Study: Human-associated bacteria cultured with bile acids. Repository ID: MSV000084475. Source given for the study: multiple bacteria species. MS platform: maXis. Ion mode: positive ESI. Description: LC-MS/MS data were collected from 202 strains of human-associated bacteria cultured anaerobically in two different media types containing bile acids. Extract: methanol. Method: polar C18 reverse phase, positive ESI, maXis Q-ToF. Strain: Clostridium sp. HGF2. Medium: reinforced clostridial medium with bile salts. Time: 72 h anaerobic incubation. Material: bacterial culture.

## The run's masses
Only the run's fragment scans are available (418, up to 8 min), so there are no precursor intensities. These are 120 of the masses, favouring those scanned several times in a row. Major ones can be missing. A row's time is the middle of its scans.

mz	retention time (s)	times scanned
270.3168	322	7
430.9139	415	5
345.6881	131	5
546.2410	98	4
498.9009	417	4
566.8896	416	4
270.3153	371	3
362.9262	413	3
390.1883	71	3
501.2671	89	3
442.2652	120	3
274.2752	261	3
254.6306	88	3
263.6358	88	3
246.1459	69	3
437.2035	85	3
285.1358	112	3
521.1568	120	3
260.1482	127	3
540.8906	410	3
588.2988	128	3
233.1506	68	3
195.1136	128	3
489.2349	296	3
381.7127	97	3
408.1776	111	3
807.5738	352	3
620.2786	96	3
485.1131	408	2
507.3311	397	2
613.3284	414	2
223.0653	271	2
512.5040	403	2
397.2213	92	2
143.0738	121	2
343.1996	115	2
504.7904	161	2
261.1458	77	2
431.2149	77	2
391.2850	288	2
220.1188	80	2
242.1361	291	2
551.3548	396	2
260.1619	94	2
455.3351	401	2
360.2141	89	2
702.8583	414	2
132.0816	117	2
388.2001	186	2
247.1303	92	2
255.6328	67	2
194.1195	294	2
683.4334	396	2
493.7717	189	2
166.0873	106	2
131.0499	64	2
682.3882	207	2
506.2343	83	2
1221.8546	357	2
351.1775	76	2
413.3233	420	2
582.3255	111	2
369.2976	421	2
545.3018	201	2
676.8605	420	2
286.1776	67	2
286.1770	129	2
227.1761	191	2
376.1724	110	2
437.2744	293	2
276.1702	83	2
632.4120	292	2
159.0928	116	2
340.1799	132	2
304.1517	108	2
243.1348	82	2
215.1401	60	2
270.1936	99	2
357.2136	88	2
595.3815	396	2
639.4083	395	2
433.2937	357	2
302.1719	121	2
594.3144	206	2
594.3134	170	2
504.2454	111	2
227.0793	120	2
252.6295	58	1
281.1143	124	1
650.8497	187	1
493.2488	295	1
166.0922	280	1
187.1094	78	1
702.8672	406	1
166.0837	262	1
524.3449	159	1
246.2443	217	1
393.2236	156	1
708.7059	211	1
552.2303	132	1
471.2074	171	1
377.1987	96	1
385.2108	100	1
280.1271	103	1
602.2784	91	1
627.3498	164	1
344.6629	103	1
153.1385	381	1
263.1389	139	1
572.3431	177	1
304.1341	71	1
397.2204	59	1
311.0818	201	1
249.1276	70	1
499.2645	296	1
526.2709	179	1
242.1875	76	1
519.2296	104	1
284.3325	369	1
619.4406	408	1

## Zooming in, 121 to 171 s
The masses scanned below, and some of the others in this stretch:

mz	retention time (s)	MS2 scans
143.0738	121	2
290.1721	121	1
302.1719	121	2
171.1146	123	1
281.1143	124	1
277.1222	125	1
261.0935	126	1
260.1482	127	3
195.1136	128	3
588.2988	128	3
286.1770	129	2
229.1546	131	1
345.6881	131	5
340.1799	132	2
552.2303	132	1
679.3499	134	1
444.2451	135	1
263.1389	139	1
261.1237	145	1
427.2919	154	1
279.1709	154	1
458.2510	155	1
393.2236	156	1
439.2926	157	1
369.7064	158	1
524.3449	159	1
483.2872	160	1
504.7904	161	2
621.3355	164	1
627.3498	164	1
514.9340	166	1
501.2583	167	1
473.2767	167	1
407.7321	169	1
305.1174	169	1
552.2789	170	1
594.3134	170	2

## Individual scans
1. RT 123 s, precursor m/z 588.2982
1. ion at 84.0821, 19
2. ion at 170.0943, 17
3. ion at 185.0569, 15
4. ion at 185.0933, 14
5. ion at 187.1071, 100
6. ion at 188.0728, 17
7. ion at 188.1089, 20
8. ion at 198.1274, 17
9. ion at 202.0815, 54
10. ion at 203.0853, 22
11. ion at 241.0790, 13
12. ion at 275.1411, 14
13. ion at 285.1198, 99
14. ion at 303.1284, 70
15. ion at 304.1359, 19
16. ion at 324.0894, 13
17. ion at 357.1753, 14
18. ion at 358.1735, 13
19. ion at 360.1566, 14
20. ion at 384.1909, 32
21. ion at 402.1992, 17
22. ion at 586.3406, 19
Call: Tentative composition C24H42N7O10+. A better scan would help confirm this. Estimated probability 0.63.
Peak assignments:
402.1992: C16H28N5O7+ (C8H14N2O3 lost)
384.1909: C21H26N3O4+
324.0894: C7H14N7O8+
285.1198: C11H17N4O5+
275.1411: C18H17N3+•
202.0815: C7H12N3O4+
198.1274: C14H16N+
187.1071: C8H15N2O3+
185.0569: C8H5N6+

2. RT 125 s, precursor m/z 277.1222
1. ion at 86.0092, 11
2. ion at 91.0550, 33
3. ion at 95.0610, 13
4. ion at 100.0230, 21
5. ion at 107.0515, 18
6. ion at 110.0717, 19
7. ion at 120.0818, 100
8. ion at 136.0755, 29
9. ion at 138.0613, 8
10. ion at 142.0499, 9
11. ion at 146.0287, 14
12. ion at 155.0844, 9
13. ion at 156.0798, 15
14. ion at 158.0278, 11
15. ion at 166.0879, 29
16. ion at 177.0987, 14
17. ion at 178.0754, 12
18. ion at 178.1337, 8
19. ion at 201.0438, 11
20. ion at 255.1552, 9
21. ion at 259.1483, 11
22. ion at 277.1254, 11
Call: Fragments with one fitting formula: 156.0798 C11H10N+, 142.0499 C6H8NO3+, 95.0610 C5H7N2+, 91.0550 C7H7+. Formula: undetermined. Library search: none.

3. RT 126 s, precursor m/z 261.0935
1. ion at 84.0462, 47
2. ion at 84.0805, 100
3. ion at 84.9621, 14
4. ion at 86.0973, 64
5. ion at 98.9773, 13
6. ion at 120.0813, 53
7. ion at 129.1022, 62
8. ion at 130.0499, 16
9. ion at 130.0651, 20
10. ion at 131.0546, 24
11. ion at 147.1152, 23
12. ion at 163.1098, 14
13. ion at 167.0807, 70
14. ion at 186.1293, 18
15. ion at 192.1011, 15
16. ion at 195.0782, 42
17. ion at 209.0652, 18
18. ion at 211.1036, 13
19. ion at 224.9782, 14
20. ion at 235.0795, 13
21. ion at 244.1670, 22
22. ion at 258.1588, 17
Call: Formula: undetermined. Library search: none.

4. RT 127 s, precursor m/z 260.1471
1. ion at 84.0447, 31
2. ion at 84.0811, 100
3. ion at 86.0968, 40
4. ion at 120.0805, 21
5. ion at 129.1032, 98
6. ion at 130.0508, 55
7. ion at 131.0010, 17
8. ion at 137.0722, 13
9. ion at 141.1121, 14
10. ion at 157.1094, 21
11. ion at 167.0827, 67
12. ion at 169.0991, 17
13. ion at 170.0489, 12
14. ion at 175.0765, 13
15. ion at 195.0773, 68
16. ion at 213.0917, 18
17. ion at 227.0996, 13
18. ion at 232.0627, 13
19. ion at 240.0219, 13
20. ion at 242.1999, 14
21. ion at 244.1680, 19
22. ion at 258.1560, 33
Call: Fragments with one fitting formula: 120.0805 C8H10N+, 86.0968 C5H12N+, 84.0811 C5H10N+. Formula: undetermined. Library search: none.

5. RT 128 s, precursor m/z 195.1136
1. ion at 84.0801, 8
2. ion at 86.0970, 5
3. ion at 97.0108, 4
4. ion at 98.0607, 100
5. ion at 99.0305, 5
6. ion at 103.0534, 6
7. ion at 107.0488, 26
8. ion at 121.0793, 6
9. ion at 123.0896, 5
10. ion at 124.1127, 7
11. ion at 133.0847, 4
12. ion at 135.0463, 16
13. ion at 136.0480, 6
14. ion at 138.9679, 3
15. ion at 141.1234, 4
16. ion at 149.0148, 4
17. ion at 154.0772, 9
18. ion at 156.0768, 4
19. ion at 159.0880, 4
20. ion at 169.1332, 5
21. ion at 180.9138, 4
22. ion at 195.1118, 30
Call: The ion is C10H15N2O2+. A better scan would help confirm this. Estimated probability 0.95.
Peak assignments:
195.1118: C10H15N2O2+ precursor
124.1127: C8H14N+ (C2HNO2 lost)
107.0488: C7H7O+ (C3H8N2O lost)
103.0534: C8H7+ (C2H8N2O2 lost)
98.0607: C5H8NO+ (C5H7NO lost)
86.0970: C5H12N+ (C5H3NO2 lost)
84.0801: C5H10N+ (C5H5NO2 lost)

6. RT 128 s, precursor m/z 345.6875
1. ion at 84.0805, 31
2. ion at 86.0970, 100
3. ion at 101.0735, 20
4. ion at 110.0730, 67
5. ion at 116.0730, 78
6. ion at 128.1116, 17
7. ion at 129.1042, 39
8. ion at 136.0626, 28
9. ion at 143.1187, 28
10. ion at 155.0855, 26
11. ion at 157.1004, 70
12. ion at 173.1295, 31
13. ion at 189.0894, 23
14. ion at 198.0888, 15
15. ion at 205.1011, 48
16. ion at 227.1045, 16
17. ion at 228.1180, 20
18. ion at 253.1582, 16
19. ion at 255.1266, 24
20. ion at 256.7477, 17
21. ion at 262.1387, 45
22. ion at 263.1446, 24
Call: Fragments with one fitting formula: 143.1187 C7H15N2O+, 86.0970 C5H12N+, 84.0805 C5H10N+. Formula: undetermined. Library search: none.

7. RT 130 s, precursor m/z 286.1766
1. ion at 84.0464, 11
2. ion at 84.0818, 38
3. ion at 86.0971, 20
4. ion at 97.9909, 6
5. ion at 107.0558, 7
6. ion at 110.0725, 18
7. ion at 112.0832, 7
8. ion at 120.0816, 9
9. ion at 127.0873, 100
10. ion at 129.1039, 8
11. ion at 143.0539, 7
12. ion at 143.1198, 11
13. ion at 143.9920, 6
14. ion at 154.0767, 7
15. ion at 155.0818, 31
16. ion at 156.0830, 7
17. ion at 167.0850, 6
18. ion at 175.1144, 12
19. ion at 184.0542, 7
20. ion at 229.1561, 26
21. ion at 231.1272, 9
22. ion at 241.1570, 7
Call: Tentative composition C13H24N3O4+. Estimated probability 0.55.
Chance of each structure for C13H23N3O4 [M+H]+:
Gly-Pro-Ile, CCC(C)C(NC(=O)C1CCCN1C(=O)CN)C(=O)O, p=0.08
Gly-Pro-Leu, CC(C)CC(NC(=O)C1CCCN1C(=O)CN)C(=O)O, p=0.07
something else, p=0.85
Peak assignments:
155.0818: C7H11N2O2+ (C6H13NO2 lost)
127.0873: C6H11N2O+ (C7H13NO3 lost)
120.0816: C8H10N+ (C5H14N2O4 lost)
86.0971: C5H12N+

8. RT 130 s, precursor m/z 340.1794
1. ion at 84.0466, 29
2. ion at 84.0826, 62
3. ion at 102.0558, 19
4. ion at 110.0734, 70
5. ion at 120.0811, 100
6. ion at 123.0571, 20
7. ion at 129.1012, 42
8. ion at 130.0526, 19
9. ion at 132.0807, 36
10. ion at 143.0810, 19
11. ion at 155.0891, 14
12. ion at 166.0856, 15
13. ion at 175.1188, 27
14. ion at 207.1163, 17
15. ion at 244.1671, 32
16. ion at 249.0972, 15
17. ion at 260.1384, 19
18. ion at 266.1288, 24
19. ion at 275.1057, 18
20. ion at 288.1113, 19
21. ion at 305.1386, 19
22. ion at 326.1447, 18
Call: Fragments with one fitting formula: 143.0810 C6H11N2O2+, 132.0807 C9H10N+, 120.0811 C8H10N+, 102.0558 C4H8NO2+. Formula: undetermined. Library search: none.

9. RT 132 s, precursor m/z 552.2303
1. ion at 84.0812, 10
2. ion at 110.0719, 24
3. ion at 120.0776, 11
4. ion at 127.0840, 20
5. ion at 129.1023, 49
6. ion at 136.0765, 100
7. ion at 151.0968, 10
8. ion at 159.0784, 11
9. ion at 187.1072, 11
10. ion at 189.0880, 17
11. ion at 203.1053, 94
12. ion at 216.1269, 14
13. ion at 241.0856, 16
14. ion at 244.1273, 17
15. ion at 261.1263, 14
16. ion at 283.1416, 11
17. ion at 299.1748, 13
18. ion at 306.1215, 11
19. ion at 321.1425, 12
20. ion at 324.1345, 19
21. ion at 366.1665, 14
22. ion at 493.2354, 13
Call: C24H34N5O10+; most likely C24H33N5O10 as [M+H]+. No structure assigned. Estimated probability 0.91. Likely class: Polypeptides. A better scan would help confirm this.
Chance of each structure for C24H33N5O10 [M+H]+:
CC(NC(=O)C(N)CC(=O)O)C(=O)NC(Cc1ccc(O)cc1)C(=O)N1CCCC1C(=O)NC(CO)C(=O)O, p=0.49
something else, p=0.51
Peak assignments:
366.1665: C17H24N3O6+ (C7H10N2O4 lost)
324.1345: C18H18N3O3+
299.1748: C18H23N2O2+
261.1263: C19H17O+
241.0856: C15H13O3+
216.1269: C13H16N2O+•
203.1053: C11H13N3O+•
189.0880: C7H13N2O4+
187.1072: C8H15N2O3+
159.0784: C9H9N3+•
136.0765: C8H10NO+
129.1023: C6H13N2O+
120.0776: C3H10N3O2+
110.0719: C5H8N3+
84.0812: C5H10N+

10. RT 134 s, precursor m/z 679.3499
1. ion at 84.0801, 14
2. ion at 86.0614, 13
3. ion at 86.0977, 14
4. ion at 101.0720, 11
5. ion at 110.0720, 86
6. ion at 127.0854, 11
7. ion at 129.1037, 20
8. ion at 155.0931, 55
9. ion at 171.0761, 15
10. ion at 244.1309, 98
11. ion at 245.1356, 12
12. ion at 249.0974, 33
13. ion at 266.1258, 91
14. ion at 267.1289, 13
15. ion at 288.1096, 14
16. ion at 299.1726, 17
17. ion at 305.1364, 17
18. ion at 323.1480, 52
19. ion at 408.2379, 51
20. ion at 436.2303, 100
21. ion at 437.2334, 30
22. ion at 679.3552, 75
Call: Tentative composition C29H47N10O9+. A better scan would help confirm this. Estimated probability 0.75.
Chance of each structure for C29H46N10O9 [M+H]+:
CC(C)CC(NC(=O)CNC(=O)C(CCC(N)=O)NC(=O)C(N)Cc1cnc[nH]1)C(=O)N1CCCC1C(=O)NC(CCC(N)=O)C(=O)O, p=0.28
CC(NC(=O)C(NC(=O)C(Cc1cnc[nH]1)NC(=O)C(N)CCC(N)=O)C(C)C)C(=O)N1CCCC1C(=O)NC(CCC(N)=O)C(=O)O (in silico), p=0.05
something else, p=0.67
Peak assignments:
679.3552: C29H47N10O9+ precursor
288.1096: C13H14N5O3+
244.1309: C11H14N7+
171.0761: C7H11N2O3+
155.0931: C6H11N4O+
110.0720: C5H8N3+
84.0801: C5H10N+

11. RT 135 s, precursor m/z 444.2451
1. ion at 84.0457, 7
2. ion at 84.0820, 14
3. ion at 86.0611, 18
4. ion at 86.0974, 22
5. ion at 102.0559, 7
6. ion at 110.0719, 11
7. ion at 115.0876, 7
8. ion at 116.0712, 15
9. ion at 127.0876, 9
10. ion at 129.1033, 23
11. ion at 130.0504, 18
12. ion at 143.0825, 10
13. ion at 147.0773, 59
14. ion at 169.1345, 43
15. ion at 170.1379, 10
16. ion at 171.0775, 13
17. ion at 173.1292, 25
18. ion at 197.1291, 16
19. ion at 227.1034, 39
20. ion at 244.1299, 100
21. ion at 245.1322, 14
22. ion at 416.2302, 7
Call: C19H34N5O7+; most likely C19H33N5O7 as [M+H]+. No structure assigned. Estimated probability 0.88.
Peak assignments:
244.1299: C10H18N3O4+
227.1034: C10H15N2O4+
197.1291: C10H17N2O2+
173.1292: C8H17N2O2+
169.1345: C9H17N2O+
147.0773: C5H11N2O3+
130.0504: C5H8NO3+
116.0712: C5H10NO2+
110.0719: C5H8N3+
102.0559: C4H8NO2+
86.0974: C5H12N+

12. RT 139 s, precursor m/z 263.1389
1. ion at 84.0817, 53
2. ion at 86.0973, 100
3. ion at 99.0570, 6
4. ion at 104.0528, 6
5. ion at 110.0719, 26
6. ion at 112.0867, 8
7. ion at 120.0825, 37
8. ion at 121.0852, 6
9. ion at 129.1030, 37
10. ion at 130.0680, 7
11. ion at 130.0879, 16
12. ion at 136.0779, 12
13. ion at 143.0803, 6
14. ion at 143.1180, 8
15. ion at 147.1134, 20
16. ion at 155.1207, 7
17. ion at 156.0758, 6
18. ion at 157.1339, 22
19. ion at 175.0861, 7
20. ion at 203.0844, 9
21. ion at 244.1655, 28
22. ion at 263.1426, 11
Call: Tentative composition C14H19N2O3+. A better scan would help confirm this. Estimated probability 0.90.
Peak assignments:
175.0861: C10H11N2O+ (C4H8O2 lost)
147.1134: C6H15N2O2+ (C8H4O lost)
143.1180: C7H15N2O+ (C7H4O2 lost)
129.1030: C6H13N2O+ (C8H6O2 lost)
86.0973: C5H12N+ (C9H7NO3 lost)
84.0817: C5H10N+ (C9H9NO3 lost)

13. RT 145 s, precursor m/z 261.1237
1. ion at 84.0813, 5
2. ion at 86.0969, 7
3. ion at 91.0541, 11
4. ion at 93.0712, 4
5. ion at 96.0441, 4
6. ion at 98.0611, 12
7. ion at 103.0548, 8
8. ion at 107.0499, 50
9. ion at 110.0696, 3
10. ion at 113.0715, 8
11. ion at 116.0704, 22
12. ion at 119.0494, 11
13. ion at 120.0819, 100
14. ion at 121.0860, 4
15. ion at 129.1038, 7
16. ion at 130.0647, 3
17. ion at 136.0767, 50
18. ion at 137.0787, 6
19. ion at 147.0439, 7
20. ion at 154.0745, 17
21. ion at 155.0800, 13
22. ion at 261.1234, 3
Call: The ion is C14H17N2O3+.

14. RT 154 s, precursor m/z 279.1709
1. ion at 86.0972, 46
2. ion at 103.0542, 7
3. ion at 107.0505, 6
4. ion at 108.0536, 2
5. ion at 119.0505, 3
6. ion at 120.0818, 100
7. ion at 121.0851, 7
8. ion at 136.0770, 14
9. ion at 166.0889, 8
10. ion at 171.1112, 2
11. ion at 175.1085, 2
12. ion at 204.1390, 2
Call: The ion is C15H23N2O3+. A better scan would help confirm this.

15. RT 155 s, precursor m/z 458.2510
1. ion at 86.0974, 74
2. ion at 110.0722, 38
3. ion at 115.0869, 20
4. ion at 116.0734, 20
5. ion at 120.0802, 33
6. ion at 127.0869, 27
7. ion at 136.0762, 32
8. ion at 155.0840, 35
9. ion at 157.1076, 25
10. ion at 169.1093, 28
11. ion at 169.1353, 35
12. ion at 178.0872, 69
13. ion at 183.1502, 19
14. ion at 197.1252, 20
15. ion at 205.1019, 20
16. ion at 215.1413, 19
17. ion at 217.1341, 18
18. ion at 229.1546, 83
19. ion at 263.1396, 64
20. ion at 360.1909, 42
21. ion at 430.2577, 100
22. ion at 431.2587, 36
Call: Neutral losses: CO to 430.2577. Fragments with one fitting formula: 157.1076 C6H13N4O+, 136.0762 C8H10NO+, 127.0869 C6H11N2O+, 120.0802 C8H10N+, 115.0869 C5H11N2O+. Formula: undetermined. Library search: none.

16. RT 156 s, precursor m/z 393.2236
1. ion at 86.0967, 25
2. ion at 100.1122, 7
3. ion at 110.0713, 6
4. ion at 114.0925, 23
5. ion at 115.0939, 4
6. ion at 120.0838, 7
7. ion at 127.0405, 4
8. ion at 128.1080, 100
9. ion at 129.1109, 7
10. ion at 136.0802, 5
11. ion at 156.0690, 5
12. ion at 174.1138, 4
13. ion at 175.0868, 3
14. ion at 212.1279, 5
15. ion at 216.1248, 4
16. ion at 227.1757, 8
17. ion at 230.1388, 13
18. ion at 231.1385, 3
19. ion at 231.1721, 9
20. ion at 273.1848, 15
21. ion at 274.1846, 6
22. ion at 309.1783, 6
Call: Tentative composition C17H33N2O8+. A better scan would help confirm this.

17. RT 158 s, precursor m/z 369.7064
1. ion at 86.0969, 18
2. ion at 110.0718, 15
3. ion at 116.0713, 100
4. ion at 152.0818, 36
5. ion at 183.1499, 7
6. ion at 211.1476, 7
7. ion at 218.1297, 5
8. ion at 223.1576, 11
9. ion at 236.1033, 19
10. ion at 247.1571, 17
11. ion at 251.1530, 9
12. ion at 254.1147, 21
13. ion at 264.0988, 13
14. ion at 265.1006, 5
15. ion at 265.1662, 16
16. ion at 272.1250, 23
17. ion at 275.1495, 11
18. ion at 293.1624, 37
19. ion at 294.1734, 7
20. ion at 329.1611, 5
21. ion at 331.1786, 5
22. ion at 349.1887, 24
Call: Fragments with one fitting formula: 116.0713 C5H10NO2+, 86.0969 C5H12N+. Formula: undetermined. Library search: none.

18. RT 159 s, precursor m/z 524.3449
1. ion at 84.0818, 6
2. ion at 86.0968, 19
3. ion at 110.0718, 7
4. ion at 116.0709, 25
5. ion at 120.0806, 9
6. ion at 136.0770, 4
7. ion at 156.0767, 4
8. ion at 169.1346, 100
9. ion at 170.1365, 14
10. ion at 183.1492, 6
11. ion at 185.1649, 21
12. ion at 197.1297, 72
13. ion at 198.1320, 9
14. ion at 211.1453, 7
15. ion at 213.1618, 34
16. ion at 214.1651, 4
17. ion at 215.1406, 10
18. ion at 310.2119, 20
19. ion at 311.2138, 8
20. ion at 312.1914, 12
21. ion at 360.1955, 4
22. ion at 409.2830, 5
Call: Fragments with one fitting formula: 120.0806 C8H10N+, 116.0709 C5H10NO2+, 86.0968 C5H12N+. Formula: undetermined. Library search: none.

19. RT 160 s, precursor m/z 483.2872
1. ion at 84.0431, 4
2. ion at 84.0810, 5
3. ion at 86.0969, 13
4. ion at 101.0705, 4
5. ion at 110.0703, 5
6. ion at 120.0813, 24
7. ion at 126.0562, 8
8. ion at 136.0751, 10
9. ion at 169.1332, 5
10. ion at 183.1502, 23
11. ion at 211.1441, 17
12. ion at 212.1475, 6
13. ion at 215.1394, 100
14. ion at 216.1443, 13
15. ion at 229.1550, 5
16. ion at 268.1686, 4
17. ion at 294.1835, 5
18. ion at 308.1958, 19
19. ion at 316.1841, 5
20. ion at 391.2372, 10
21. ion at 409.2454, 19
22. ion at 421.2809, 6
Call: Fragments with one fitting formula: 120.0813 C8H10N+, 86.0969 C5H12N+. Formula: undetermined. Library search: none.

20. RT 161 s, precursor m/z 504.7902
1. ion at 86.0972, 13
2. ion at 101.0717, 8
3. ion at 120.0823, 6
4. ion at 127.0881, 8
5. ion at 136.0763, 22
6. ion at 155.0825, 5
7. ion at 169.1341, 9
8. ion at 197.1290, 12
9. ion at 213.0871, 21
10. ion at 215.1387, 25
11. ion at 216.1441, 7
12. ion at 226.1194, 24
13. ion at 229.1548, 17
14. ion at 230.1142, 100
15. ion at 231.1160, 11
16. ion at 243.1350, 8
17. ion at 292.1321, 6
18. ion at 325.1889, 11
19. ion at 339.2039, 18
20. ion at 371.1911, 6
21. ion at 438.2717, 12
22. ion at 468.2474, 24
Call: Fragments with one fitting formula: 169.1341 C9H17N2O+, 136.0763 C8H10NO+, 101.0717 C4H9N2O+, 86.0972 C5H12N+. Formula: undetermined. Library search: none.

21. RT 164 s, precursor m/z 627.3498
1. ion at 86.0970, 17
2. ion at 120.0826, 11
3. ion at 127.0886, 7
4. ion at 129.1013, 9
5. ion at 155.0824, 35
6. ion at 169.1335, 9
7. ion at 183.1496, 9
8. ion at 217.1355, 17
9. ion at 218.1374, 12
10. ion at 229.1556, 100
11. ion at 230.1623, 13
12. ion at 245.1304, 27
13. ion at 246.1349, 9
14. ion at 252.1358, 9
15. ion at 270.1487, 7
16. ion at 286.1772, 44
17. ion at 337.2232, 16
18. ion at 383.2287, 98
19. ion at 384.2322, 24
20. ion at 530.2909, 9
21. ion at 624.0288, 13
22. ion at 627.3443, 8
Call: Tentatively Isoleucine, L-prolyl-phenylalanyl-prolylglycyl-prolyl-, CCC(C)C(NC(=O)C1CCCN1C(=O)CNC(=O)C1CCCN1C(=O)C(Cc1ccccc1)NC(=O)C1CCCN1)C(=O)O or a related isomer (C32H46N6O7, [M+H]+). Estimated probability 0.69. Likely class: Polypeptides.
Peak assignments:
627.3443: C32H47N6O7+ precursor
383.2287: C18H31N4O5+
270.1487: C17H20NO2+
229.1556: C11H21N2O3+
183.1496: C10H19N2O+
169.1335: C9H17N2O+
155.0824: C7H11N2O2+
129.1013: C6H13N2O+
86.0970: C5H12N+

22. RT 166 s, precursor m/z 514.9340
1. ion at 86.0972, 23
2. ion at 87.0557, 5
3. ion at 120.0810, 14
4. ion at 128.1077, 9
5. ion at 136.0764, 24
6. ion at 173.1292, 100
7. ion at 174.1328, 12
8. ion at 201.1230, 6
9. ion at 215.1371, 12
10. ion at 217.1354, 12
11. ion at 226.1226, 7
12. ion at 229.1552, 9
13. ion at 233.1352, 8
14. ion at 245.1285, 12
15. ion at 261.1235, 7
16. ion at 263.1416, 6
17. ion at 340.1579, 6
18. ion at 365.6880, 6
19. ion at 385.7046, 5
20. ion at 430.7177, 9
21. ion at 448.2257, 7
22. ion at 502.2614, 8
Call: Fragments with one fitting formula: 136.0764 C8H10NO+, 128.1077 C7H14NO+, 120.0810 C8H10N+, 87.0557 C3H7N2O+, 86.0972 C5H12N+. Formula: undetermined. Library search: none.

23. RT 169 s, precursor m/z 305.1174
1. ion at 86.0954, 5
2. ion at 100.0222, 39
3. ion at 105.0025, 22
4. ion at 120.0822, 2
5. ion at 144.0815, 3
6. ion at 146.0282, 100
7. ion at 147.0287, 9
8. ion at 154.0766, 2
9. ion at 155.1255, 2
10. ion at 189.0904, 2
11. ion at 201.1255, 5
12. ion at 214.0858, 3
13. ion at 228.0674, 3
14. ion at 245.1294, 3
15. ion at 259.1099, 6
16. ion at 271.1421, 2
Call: Tentative composition C12H21N2O5S+. A better scan would help confirm this.

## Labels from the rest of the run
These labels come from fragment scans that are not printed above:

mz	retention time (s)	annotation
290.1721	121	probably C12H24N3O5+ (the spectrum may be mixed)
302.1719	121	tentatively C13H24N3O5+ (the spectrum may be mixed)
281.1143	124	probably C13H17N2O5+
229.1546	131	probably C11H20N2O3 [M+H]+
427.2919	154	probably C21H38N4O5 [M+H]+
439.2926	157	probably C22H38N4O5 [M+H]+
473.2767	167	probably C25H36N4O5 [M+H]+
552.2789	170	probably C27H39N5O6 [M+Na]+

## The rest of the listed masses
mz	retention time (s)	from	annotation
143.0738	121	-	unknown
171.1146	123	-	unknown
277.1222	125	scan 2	unknown
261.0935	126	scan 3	unknown
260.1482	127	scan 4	unknown
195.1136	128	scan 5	probably C10H15N2O2+
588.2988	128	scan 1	tentatively C24H42N7O10+
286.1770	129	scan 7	tentatively C13H24N3O4+
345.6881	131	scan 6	unknown
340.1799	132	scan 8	unknown
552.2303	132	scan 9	probably C24H33N5O10 [M+H]+
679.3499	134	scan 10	tentatively C29H47N10O9+
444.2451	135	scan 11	probably C19H33N5O7 [M+H]+
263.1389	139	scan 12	tentatively C14H19N2O3+
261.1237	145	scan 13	probably C14H17N2O3+
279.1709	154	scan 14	probably C15H23N2O3+
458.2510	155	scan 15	unknown
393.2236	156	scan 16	tentatively C17H33N2O8+
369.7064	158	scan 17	unknown
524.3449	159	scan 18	unknown
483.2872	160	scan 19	unknown
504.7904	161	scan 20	unknown
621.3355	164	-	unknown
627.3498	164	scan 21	tentatively Isoleucine, L-prolyl-phenylalanyl-prolylglycyl-prolyl- or an isomer, C32H46N6O7 [M+H]+
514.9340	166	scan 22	unknown
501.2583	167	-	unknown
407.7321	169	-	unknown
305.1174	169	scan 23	tentatively C12H21N2O5S+
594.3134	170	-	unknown